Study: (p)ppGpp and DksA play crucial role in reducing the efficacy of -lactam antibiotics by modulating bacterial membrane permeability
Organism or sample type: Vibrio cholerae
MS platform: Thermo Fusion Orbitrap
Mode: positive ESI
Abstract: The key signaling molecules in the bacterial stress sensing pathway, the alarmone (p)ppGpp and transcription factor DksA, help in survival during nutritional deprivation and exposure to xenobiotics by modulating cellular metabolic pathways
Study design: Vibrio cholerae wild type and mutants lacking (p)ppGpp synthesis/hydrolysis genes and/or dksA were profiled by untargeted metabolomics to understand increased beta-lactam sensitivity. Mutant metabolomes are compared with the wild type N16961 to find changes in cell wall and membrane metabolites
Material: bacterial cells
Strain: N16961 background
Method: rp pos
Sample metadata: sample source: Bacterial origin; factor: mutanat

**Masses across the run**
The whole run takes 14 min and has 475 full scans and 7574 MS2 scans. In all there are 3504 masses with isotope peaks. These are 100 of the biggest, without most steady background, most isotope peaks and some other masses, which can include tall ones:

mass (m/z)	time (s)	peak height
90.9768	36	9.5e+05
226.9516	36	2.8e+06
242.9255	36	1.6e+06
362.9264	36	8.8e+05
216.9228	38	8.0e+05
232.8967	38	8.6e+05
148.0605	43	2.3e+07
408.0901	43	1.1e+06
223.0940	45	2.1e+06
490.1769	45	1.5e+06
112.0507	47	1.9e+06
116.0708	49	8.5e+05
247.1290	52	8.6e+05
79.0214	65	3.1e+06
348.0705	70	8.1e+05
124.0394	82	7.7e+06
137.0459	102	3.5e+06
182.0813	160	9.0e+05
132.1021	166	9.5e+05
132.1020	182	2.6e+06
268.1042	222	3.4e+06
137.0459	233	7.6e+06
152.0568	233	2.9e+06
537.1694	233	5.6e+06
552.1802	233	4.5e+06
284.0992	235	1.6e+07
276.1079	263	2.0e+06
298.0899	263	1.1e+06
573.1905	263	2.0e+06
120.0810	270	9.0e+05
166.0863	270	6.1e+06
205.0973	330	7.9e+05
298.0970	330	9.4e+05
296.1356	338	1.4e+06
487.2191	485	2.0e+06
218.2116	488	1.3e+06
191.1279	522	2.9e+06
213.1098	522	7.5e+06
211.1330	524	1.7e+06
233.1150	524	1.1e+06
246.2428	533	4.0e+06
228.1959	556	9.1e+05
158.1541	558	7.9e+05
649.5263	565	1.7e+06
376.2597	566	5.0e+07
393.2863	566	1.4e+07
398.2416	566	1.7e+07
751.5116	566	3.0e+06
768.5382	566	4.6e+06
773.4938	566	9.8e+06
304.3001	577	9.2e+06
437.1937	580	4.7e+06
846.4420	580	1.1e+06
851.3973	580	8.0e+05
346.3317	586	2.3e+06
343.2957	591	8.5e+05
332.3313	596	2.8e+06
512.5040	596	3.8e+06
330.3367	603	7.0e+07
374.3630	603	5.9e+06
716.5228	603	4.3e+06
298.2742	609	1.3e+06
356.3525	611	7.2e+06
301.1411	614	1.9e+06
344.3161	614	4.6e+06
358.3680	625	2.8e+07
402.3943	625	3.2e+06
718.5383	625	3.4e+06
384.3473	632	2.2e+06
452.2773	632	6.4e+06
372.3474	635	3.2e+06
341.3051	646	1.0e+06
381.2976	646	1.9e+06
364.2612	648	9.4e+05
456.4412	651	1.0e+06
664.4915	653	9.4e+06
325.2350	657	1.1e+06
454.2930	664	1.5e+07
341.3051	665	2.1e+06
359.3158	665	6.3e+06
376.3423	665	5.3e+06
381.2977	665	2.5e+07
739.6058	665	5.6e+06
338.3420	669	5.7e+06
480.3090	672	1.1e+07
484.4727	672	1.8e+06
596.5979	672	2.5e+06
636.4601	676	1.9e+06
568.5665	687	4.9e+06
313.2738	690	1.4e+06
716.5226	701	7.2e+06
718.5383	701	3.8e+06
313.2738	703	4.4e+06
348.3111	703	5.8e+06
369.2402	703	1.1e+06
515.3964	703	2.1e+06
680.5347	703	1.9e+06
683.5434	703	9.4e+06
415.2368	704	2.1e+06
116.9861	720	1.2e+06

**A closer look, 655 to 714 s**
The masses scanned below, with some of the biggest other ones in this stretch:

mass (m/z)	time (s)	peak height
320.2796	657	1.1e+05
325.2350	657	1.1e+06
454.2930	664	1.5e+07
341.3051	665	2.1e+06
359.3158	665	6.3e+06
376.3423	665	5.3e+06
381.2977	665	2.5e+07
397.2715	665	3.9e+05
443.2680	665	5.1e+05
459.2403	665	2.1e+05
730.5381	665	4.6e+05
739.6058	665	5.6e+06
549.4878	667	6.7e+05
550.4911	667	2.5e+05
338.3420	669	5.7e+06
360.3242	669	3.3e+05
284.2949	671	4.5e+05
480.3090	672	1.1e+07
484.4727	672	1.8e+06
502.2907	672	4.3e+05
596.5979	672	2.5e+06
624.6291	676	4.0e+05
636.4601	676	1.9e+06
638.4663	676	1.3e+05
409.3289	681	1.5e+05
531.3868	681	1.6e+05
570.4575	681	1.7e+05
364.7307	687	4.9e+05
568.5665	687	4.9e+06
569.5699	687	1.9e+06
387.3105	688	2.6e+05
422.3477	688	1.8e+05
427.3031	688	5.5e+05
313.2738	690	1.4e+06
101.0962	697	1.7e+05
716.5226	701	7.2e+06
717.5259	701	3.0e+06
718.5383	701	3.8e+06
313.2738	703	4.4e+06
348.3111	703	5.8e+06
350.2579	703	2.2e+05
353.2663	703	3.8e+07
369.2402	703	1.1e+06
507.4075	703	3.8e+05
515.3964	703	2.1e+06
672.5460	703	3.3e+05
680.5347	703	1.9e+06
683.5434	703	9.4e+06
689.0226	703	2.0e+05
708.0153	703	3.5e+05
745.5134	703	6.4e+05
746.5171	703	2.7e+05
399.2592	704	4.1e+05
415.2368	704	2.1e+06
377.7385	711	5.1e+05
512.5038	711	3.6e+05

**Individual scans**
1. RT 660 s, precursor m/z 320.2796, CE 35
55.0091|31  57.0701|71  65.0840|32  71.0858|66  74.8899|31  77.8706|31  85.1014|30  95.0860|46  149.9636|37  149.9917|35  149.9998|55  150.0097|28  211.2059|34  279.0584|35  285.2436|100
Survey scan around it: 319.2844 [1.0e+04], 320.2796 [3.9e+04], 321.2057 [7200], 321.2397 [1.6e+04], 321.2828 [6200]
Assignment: A weak lead: MG 14:0, C17H34O4, [M+NH4]+.
Fragment ions: m/z 285.2436 C17H33O3+ (H2O + NH3 lost); m/z 211.2059 C14H27O+; m/z 95.0860 C7H11+; m/z 85.1014 C6H13+; m/z 71.0858 C5H11+; m/z 57.0701 C4H9+

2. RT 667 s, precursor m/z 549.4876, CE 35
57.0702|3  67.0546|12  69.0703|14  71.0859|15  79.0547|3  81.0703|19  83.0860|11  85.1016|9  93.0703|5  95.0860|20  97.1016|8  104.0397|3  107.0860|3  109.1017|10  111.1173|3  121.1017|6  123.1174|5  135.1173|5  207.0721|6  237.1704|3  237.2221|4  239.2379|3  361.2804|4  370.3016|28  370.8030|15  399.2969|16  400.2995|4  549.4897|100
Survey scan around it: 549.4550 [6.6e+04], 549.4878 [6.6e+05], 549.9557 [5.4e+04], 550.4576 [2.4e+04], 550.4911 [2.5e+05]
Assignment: Best ion formula, uncertain: C35H65O4+.
Fragment ions: m/z 549.4897 C35H65O4+ precursor; m/z 239.2379 C16H31O+; m/z 237.2221 C16H29O+; m/z 135.1173 C10H15+; m/z 123.1174 C9H15+; m/z 121.1017 C9H13+; m/z 111.1173 C8H15+; m/z 109.1017 C8H13+; m/z 107.0860 C8H11+; m/z 97.1016 C7H13+; m/z 95.0860 C7H11+; m/z 93.0703 C7H9+; m/z 85.1016 C6H13+; m/z 83.0860 C6H11+; m/z 81.0703 C6H9+; m/z 79.0547 C6H7+; m/z 71.0859 C5H11+; m/z 69.0703 C5H9+; m/z 67.0546 C5H7+; m/z 57.0702 C4H9+

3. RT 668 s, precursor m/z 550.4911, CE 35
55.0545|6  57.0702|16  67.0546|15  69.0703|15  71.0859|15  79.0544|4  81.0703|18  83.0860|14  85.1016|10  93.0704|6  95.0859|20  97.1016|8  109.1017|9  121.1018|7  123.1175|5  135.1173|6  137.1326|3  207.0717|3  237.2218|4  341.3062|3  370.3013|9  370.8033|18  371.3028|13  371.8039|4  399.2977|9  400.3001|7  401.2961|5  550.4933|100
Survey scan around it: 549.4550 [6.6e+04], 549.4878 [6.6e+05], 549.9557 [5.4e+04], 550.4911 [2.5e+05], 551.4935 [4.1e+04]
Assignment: Best ion formula, uncertain: C35H65O4+.

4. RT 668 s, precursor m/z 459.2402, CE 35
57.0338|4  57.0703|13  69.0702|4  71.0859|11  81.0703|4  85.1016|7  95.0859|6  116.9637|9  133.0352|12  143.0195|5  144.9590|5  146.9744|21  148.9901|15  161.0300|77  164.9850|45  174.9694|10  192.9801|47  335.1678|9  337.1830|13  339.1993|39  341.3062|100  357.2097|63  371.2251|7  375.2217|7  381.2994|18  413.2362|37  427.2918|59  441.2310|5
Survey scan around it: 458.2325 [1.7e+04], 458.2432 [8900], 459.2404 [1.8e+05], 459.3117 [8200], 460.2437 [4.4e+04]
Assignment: Losses from the precursor: CH2O2 to 413.2362. Fragments with one fitting formula: 95.0859 C7H11+, 85.1016 C6H13+, 71.0859 C5H11+, 57.0703 C4H9+. No formula scored well. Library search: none.

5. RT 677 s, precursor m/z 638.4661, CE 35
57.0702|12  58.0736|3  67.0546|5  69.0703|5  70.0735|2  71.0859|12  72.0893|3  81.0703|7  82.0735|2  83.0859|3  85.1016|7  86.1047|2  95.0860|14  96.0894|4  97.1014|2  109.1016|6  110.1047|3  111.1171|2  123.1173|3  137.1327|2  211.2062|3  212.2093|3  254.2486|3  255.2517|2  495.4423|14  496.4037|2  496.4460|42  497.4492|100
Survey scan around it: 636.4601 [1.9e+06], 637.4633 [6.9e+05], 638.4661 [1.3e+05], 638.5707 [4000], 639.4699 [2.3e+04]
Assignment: Best ion formula, uncertain: C33H67NO8P+. The selected precursor is its M+2 isotope peak.

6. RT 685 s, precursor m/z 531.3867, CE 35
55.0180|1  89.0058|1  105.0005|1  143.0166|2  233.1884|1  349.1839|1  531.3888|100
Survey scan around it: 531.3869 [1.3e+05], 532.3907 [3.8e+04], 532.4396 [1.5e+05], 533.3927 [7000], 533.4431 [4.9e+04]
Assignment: Ion formula C27H56NaO8+; adduct and structure open. This ion alone may not settle the call.

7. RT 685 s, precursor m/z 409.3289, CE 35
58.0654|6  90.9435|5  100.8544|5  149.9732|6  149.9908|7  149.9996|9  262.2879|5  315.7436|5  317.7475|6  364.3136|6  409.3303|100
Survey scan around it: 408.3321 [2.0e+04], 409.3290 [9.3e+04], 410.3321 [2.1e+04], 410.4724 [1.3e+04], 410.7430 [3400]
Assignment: Ion formula C23H46NaO4+; adduct and structure open. This ion alone may not settle the call.

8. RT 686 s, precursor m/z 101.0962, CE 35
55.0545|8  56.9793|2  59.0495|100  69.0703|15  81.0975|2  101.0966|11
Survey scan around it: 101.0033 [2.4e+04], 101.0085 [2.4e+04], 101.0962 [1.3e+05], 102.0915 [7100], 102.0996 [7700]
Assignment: Likely formula C6H12O ([M+H]+, ion C6H13O+).
Fragment ions: m/z 101.0966 C6H13O+ precursor; m/z 69.0703 C5H9+ (CH4O lost); m/z 59.0495 C3H7O+ (C3H6 lost); m/z 55.0545 C4H7+ (C2H6O lost)

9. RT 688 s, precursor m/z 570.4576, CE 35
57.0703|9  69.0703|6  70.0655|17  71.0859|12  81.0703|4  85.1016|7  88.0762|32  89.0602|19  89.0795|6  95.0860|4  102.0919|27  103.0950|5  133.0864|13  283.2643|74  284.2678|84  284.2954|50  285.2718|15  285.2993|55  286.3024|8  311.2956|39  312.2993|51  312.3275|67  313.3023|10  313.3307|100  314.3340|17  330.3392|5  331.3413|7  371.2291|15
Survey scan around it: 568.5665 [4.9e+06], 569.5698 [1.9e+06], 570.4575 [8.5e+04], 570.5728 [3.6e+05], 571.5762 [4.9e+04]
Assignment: Best ion formula, uncertain: C29H64NO9+. The spectrum may be mixed.
Fragment ions: m/z 371.2291 C16H35O9+; m/z 330.3392 C20H44NO2+; m/z 312.3275 C20H42NO+; m/z 311.2956 C20H39O2+; m/z 284.2954 C18H38NO+; m/z 283.2643 C18H35O2+; m/z 133.0864 C6H13O3+; m/z 95.0860 C7H11+; m/z 89.0602 C4H9O2+; m/z 85.1016 C6H13+; m/z 81.0703 C6H9+; m/z 71.0859 C5H11+; m/z 69.0703 C5H9+; m/z 57.0703 C4H9+

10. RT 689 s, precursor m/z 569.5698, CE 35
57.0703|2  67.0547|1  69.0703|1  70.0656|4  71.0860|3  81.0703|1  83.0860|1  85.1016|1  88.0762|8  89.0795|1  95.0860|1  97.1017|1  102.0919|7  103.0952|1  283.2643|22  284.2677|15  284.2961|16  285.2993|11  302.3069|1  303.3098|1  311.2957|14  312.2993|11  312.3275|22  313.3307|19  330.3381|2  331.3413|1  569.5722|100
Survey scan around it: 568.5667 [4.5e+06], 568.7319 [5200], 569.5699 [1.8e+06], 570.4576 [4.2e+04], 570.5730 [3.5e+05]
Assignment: Ion formula C36H74NO3+; adduct and structure open. The selected precursor is its M+1 isotope peak.

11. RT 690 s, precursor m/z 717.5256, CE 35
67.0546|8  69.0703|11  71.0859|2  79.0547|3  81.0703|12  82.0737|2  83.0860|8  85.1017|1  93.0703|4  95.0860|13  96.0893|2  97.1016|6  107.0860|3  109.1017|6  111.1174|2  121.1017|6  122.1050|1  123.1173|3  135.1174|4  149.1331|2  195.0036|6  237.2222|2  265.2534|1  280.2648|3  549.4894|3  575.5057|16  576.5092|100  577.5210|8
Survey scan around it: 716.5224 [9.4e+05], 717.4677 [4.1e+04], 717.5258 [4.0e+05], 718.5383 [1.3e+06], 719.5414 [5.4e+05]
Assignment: Ion formula C39H75NO8P+; adduct and structure open. The selected precursor is its M+1 isotope peak.

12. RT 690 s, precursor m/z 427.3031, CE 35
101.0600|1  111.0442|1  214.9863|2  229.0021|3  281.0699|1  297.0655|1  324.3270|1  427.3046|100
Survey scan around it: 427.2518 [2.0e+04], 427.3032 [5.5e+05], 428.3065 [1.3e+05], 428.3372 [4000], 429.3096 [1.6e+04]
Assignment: Fragments with one fitting formula: 111.0442 C6H7O2+, 101.0600 C5H9O2+. No formula scored well. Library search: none.

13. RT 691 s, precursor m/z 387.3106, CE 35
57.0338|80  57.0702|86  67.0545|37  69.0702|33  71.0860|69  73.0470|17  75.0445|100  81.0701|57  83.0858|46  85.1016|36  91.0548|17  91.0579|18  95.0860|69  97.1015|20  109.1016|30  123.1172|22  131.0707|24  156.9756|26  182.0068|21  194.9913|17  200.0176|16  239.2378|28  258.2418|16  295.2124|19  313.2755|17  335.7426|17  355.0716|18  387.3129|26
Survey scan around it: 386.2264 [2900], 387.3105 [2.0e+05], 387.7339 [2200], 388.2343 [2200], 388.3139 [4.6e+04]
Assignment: Likely formula C22H42O5 ([M+H]+, ion C22H43O5+).
Fragment ions: m/z 387.3129 C22H43O5+ precursor; m/z 313.2755 C19H37O3+ (C3H6O2 lost); m/z 239.2378 C16H31O+; m/z 131.0707 C6H11O3+; m/z 123.1172 C9H15+; m/z 109.1016 C8H13+; m/z 97.1015 C7H13+; m/z 95.0860 C7H11+; m/z 91.0548 C7H7+; m/z 85.1016 C6H13+; m/z 83.0858 C6H11+; m/z 81.0701 C6H9+; m/z 75.0445 C3H7O2+; m/z 71.0860 C5H11+; m/z 69.0702 C5H9+; m/z 67.0545 C5H7+; m/z 57.0702 C4H9+; m/z 57.0338 C3H5O+

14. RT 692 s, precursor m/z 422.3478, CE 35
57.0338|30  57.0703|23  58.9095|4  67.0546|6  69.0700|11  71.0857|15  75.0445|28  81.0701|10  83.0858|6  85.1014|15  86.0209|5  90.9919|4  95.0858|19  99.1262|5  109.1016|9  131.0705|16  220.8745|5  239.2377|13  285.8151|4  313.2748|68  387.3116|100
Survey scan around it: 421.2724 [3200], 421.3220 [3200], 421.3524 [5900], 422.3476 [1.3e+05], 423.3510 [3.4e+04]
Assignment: [M+NH4]+ of C22H44O6; a weak lead is [3-(2,3-dihydroxypropoxy)-2-hydroxypropyl] hexadecanoate, CCCCCCCCCCCCCCCC(=O)OCC(O)COCC(O)CO or something close to it.
Fragment ions: m/z 387.3116 C22H43O5+ (H2O + NH3 lost); m/z 313.2748 C19H37O3+; m/z 131.0705 C6H11O3+; m/z 109.1016 C8H13+; m/z 95.0858 C7H11+; m/z 85.1014 C6H13+; m/z 83.0858 C6H11+; m/z 81.0701 C6H9+; m/z 75.0445 C3H7O2+; m/z 71.0857 C5H11+; m/z 69.0700 C5H9+; m/z 67.0546 C5H7+; m/z 57.0703 C4H9+; m/z 57.0338 C3H5O+
Chance of each structure for C22H44O6 [M+NH4]+: [3-(2,3-dihydroxypropoxy)-2-hydroxypropyl] hexadecanoate, CCCCCCCCCCCCCCCC(=O)OCC(O)COCC(O)CO 0.42; CC(C)CCCCCCCCCCCCC(=O)OCC(O)COCC(O)CO 0.05; CCCCCCCCCCCCCCCC(=O)OC(CO)COCC(O)CO (in silico) 0.05; [2-(2,3-dihydroxypropoxy)-3-hydroxypropyl] hexadecanoate, CCCCCCCCCCCCCCCC(=O)OCC(CO)OCC(O)CO 0.04; none of these 0.44

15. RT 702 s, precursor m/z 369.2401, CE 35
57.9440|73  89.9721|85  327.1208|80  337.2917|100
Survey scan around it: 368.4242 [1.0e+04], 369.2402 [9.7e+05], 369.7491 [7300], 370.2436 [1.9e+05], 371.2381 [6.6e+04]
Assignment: Ion formula C19H38KO4+; adduct and structure open. This ion alone may not settle the call.

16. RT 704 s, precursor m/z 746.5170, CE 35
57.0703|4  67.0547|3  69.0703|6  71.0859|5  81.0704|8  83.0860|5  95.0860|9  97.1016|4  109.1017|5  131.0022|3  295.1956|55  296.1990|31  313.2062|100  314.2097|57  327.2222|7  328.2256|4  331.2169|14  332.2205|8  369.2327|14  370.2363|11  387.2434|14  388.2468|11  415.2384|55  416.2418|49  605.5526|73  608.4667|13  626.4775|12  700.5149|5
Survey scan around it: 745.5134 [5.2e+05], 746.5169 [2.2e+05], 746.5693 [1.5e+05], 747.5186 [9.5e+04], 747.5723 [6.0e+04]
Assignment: Fragments with one fitting formula: 95.0860 C7H11+, 81.0704 C6H9+, 71.0859 C5H11+, 69.0703 C5H9+. No formula scored well. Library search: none.

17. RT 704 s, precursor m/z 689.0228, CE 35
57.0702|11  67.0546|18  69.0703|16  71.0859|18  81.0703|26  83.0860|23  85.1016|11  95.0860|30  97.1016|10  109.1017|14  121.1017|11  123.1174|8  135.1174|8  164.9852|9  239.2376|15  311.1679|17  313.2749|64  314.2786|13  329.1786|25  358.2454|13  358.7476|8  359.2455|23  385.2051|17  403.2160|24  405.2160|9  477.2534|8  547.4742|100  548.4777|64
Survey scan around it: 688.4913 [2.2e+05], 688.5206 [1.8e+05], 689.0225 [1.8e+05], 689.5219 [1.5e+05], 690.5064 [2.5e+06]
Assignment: Fragments with one fitting formula: 135.1174 C10H15+, 123.1174 C9H15+, 121.1017 C9H13+, 109.1017 C8H13+, 97.1016 C7H13+, 95.0860 C7H11+, 85.1016 C6H13+, 83.0860 C6H11+, 81.0703 C6H9+, 71.0859 C5H11+, 69.0703 C5H9+, 67.0546 C5H7+, 57.0702 C4H9+. No formula scored well. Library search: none. The spectrum may be mixed.

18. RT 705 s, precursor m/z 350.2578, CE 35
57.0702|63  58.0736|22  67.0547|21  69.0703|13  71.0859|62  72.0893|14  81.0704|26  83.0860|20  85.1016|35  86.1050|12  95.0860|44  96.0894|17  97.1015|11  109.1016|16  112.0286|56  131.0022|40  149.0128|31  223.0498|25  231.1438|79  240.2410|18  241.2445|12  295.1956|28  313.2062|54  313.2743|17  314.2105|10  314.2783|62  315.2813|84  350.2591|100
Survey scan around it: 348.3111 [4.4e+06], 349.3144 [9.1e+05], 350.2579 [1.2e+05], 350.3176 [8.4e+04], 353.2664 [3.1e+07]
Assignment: Likely multiply charged ion. This ion alone may not settle the call. The spectrum may be mixed.

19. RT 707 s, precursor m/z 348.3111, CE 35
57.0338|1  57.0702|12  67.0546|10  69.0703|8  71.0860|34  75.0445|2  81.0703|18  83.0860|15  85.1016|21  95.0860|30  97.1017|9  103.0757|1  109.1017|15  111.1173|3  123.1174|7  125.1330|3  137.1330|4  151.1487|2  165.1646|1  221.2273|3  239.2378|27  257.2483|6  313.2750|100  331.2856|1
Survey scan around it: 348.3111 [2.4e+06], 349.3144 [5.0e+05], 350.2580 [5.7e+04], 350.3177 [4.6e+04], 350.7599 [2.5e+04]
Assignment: Appears at about the same time as scan 15, and together they fit one molecule, C19H38O4, as [M+K]+ there and [M+NH4]+ here. MG 16:0, C19H38O4, [M+NH4]+ (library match).
Fragment ions: m/z 313.2750 C19H37O3+ (H2O + NH3 lost); m/z 257.2483 C16H33O2+ (C3H9NO2 lost); m/z 239.2378 C16H31O+; m/z 165.1646 C12H21+; m/z 151.1487 C11H19+; m/z 137.1330 C10H17+; m/z 125.1330 C9H17+; m/z 123.1174 C9H15+; m/z 111.1173 C8H15+; m/z 109.1017 C8H13+; m/z 103.0757 C5H11O2+; m/z 97.1017 C7H13+; m/z 95.0860 C7H11+; m/z 85.1016 C6H13+; m/z 83.0860 C6H11+; m/z 81.0703 C6H9+; m/z 75.0445 C3H7O2+; m/z 71.0860 C5H11+

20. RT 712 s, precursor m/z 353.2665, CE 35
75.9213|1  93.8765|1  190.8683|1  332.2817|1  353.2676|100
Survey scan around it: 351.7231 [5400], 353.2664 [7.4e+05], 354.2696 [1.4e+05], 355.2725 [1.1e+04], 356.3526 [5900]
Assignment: Appears at about the same time as scan 19, and together they fit one molecule, C19H38O4, as [M+NH4]+ there and [M+Na]+ here. The ion is then C19H38NaO4+.

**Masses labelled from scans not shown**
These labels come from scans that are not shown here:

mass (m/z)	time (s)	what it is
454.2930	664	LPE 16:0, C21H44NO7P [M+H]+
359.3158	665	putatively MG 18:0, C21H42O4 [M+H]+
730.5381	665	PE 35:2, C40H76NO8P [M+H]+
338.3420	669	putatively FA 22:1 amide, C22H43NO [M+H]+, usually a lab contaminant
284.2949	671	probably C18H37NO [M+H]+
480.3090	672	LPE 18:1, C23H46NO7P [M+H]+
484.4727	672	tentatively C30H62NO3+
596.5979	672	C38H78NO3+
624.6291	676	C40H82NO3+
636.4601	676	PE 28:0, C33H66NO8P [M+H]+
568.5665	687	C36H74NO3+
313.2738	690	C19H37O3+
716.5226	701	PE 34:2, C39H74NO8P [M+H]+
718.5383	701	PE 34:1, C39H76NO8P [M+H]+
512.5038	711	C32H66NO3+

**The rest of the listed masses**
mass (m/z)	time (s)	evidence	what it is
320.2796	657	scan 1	tentatively MG 14:0, C17H34O4 [M+NH4]+
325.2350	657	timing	probably [M+Na]+ of the molecule that gives 320.2796 (tentatively MG 14:0)
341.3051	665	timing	probably [M+H-H2O]+ of the molecule that gives 359.3158 (putatively MG 18:0)
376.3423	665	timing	probably [M+NH4]+ of the molecule that gives 359.3158 (putatively MG 18:0)
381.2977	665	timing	probably [M+Na]+ of the molecule that gives 359.3158 (putatively MG 18:0)
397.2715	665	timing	probably [M+K]+ of the molecule that gives 359.3158 (putatively MG 18:0)
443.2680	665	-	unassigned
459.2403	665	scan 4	unassigned
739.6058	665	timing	probably [2M+Na]+ of the molecule that gives 359.3158 (putatively MG 18:0)
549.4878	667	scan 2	tentatively C35H65O4+
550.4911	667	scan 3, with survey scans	probably an isotope peak of 549.4878
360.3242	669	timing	probably [M+Na]+ of the molecule that gives 338.3420 (putatively FA 22:1 amide), usually a lab contaminant
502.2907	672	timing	probably [M+Na]+ of the molecule that gives 480.3090 (LPE 18:1)
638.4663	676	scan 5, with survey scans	probably an isotope peak of 636.4601
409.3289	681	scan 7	probably C23H46NaO4+
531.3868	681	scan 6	probably C27H56NaO8+, in a PEG-type series, so probably a contaminant
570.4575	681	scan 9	tentatively C29H64NO9+ (the spectrum may be mixed), in a PEG-type series, so probably a contaminant
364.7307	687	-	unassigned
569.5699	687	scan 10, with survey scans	probably an isotope peak of 568.5665
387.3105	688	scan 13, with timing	probably [M+H-H2O]+ of the molecule that gives 422.3477 (C22H44O6), usually a lab contaminant
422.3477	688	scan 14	tentatively [3-(2,3-dihydroxypropoxy)-2-hydroxypropyl] hexadecanoate or an isomer, C22H44O6 [M+NH4]+, usually a lab contaminant
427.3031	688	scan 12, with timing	probably [M+Na]+ of the molecule that gives 422.3477 (C22H44O6), usually a lab contaminant
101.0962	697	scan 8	probably C6H12O [M+H]+
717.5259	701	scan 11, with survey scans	probably an isotope peak of 716.5226
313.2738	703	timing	probably [M+H-H2O]+ of the molecule that gives 348.3111 (putatively MG 16:0)
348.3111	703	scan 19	putatively MG 16:0, C19H38O4 [M+NH4]+
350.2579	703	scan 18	probably a multiply charged ion
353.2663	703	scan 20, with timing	probably [M+Na]+ of the molecule that gives 348.3111 (putatively MG 16:0)
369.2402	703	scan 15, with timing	probably [M+K]+ of the molecule that gives 348.3111 (putatively MG 16:0)
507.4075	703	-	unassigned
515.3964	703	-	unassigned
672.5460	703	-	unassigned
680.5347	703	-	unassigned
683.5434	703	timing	probably [2M+Na]+ of the molecule that gives 348.3111 (putatively MG 16:0)
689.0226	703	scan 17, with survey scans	probably an isotope peak of 688.5205
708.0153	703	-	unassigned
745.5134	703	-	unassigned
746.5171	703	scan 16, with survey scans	probably an isotope peak of 745.5134
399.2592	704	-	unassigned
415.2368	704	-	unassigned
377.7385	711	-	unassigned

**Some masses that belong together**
- At 657 s, 2 masses probably come from one molecule, tentatively MG 14:0 (C17H34O4): 320.2796 [M+NH4]+ and 325.2350 [M+Na]+.
- At 665 s, 6 masses probably come from one molecule, putatively MG 18:0 (C21H42O4): 359.3158 [M+H]+, 381.2977 [M+Na]+, 376.3423 [M+NH4]+, 397.2715 [M+K]+, 341.3051 [M+H-H2O]+ and 739.6058 [2M+Na]+.
- At 669 s, 2 masses probably come from one molecule, putatively FA 22:1 amide (C22H43NO), usually a lab contaminant: 338.3420 [M+H]+ and 360.3242 [M+Na]+.
- At 672 s, 2 masses probably come from one molecule, LPE 18:1 (C23H46NO7P): 480.3090 [M+H]+ and 502.2907 [M+Na]+.
- At 688 s, 3 masses probably come from one molecule, tentatively [3-(2,3-dihydroxypropoxy)-2-hydroxypropyl] hexadecanoate or an isomer (C22H44O6), usually a lab contaminant: 422.3477 [M+NH4]+, 427.3031 [M+Na]+ and 387.3105 [M+H-H2O]+.
- At 703 s, 5 masses probably come from one molecule, putatively MG 16:0 (C19H38O4): 348.3111 [M+NH4]+, 353.2663 [M+Na]+, 369.2402 [M+K]+, 313.2738 [M+H-H2O]+ and 683.5434 [2M+Na]+.